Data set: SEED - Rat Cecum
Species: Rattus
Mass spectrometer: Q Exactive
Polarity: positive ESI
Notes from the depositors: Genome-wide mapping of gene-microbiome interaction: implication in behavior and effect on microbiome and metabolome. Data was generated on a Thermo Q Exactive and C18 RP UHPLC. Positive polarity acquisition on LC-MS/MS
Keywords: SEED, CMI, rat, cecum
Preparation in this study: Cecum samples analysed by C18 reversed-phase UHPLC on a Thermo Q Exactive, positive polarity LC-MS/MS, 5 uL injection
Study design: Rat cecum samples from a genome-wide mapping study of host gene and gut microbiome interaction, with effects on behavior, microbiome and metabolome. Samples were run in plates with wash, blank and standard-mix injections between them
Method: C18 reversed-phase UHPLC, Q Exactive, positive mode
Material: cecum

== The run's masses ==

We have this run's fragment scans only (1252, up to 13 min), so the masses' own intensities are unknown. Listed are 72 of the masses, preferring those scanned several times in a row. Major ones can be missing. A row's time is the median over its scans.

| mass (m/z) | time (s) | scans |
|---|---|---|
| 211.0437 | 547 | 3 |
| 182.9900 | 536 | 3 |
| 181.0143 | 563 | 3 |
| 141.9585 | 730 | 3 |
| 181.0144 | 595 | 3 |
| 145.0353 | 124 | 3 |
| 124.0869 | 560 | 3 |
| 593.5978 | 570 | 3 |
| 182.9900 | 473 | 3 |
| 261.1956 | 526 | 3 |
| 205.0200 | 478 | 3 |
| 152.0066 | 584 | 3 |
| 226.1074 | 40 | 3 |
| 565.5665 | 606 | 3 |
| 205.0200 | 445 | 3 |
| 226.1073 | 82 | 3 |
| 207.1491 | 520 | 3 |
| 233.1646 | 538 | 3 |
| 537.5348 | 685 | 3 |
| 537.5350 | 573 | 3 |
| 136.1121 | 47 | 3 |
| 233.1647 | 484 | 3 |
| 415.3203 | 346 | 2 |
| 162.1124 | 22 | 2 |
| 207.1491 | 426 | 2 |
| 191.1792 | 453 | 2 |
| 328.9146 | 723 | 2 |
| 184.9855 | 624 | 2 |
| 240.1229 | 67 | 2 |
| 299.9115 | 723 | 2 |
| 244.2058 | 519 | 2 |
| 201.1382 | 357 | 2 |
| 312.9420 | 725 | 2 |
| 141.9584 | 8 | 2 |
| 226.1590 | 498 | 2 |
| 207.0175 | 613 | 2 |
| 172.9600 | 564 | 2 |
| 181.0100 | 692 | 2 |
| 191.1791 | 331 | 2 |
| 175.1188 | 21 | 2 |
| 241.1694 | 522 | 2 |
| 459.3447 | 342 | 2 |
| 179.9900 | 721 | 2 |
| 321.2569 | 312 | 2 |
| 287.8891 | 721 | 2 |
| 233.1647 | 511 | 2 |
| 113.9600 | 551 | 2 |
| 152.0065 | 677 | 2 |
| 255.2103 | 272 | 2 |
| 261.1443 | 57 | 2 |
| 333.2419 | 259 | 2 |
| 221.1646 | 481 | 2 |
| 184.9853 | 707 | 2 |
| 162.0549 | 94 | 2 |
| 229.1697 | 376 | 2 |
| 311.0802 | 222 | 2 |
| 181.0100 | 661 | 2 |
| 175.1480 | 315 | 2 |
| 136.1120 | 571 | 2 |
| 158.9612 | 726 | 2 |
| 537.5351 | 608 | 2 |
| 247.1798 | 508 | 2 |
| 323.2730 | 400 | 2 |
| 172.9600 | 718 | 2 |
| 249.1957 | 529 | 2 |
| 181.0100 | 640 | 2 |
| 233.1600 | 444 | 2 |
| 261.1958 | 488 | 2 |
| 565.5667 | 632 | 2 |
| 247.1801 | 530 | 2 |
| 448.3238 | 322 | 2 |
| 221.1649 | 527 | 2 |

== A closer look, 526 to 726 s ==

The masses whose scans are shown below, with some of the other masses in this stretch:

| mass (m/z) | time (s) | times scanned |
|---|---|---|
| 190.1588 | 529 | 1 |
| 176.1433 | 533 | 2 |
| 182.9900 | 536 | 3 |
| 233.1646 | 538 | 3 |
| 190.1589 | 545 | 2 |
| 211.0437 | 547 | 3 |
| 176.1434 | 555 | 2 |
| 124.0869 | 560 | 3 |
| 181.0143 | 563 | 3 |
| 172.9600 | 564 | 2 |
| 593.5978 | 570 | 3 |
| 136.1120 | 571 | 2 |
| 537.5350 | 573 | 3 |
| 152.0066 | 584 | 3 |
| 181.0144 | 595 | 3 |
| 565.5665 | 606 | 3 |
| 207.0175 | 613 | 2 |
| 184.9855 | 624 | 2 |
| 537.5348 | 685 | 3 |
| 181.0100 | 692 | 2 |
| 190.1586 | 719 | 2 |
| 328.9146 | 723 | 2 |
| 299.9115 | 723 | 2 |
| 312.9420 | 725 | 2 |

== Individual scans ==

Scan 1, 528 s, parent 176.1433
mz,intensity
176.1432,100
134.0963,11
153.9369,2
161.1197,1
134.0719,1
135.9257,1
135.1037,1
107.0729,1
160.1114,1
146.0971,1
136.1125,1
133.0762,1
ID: Composition C12H18N+; not identified further.
Peak formulas, by exact mass: 134.0963 = C9H12N+ (C3H6 lost); 136.1125 = C9H14N+ (C3H4 lost); 146.0971 = C10H12N+ (C2H6 lost); 160.1114 = C11H14N+ (CH4 lost); 176.1432 = C12H18N+ precursor

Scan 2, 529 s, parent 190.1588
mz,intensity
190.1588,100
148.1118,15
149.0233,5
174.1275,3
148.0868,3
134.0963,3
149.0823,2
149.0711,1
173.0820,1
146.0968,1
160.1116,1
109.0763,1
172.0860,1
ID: Composition C13H20N+; not identified further.
Peak formulas, by exact mass: 134.0963 = C9H12N+ (C4H8 lost); 146.0968 = C10H12N+ (C3H8 lost); 148.1118 = C10H14N+ (C3H6 lost); 160.1116 = C11H14N+ (C2H6 lost); 174.1275 = C12H16N+ (CH4 lost); 190.1588 = C13H20N+ precursor

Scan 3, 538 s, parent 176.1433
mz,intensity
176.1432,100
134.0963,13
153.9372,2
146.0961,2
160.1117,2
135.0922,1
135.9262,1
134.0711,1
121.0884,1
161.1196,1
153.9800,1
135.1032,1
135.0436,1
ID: Composition C12H18N+; not identified further.
Peak formulas, by exact mass: 134.0963 = C9H12N+ (C3H6 lost); 146.0961 = C10H12N+ (C2H6 lost); 160.1117 = C11H14N+ (CH4 lost); 176.1432 = C12H18N+ precursor

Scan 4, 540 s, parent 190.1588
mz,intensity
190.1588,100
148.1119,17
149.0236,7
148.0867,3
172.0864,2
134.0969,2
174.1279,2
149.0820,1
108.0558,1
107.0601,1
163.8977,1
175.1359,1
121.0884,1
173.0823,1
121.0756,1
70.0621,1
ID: Composition C13H20N+; not identified further.
Peak formulas, by exact mass: 134.0969 = C9H12N+ (C4H8 lost); 148.1119 = C10H14N+ (C3H6 lost); 174.1279 = C12H16N+ (CH4 lost); 190.1588 = C13H20N+ precursor

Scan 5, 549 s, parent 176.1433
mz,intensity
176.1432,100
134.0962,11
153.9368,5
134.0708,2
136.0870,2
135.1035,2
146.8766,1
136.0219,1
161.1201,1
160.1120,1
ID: Composition C12H18N+; not identified further.
Peak formulas, by exact mass: 134.0962 = C9H12N+ (C3H6 lost); 135.1035 = C9H13N+•; 160.1120 = C11H14N+ (CH4 lost); 161.1201 = C11H15N+•; 176.1432 = C12H18N+ precursor

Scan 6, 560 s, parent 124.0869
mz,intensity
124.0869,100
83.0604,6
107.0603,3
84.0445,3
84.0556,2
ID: Composition C6H10N3+; not identified further. Likely class: Diazines.
Peak formulas, by exact mass: 83.0604 = C4H7N2+ (C2H3N lost); 84.0556 = C3H6N3+ (C3H4 lost); 107.0603 = C6H7N2+ (NH3 lost); 124.0869 = C6H10N3+ precursor

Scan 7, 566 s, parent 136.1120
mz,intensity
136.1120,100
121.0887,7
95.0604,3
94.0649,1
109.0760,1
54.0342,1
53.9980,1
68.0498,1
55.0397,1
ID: Composition C9H14N+; not identified further.
Peak formulas, by exact mass: 54.0342 = C3H4N+ (C6H10 lost); 68.0498 = C4H6N+ (C5H8 lost); 94.0649 = C6H8N+ (C3H6 lost); 121.0887 = C8H11N+•; 136.1120 = C9H14N+ precursor

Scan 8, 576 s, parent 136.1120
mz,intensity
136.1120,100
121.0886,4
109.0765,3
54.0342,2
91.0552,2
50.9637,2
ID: Composition C9H14N+; not identified further.
Peak formulas, by exact mass: 54.0342 = C3H4N+ (C6H10 lost); 91.0552 = C7H7+ (C2H7N lost); 121.0886 = C8H11N+•; 136.1120 = C9H14N+ precursor

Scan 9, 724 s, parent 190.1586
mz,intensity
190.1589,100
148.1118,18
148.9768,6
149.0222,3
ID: C13H20N+; most likely C13H19N as [M+H]+. No structure assigned.
Peak formulas, by exact mass: 148.1118 = C10H14N+ (C3H6 lost); 190.1589 = C13H20N+ precursor

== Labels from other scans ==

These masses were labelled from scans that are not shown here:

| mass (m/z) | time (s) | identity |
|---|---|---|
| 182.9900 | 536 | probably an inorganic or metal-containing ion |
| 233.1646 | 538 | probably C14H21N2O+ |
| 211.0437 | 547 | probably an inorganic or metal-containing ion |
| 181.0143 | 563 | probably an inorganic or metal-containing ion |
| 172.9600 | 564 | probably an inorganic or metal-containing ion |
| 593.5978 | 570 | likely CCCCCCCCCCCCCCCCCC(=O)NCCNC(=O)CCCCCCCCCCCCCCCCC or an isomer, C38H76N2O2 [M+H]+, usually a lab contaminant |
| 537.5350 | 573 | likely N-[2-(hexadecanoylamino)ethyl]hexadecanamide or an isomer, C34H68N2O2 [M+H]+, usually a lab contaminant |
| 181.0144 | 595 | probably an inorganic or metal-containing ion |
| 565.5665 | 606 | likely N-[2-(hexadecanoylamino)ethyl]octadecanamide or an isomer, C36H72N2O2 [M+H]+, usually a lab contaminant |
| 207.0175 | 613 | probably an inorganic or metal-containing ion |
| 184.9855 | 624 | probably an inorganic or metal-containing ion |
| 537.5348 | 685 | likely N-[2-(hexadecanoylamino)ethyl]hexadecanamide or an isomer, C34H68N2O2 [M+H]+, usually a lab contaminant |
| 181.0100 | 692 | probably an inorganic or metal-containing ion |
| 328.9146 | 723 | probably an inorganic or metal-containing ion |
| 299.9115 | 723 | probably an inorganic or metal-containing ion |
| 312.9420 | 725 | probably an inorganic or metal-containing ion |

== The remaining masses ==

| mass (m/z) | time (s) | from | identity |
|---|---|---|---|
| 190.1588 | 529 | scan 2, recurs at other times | C13H20N+ (perhaps background, or a peak's tail) |
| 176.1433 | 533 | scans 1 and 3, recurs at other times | C12H18N+ (perhaps background, or a peak's tail) |
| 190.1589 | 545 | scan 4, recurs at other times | C13H20N+ (perhaps background, or a peak's tail) |
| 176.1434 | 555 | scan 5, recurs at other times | C12H18N+ (perhaps background, or a peak's tail) |
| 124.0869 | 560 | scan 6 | C6H10N3+ |
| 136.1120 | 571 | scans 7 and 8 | C9H14N+ |
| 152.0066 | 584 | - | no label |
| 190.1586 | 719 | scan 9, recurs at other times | probably C13H19N [M+H]+ (perhaps background, or a peak's tail) |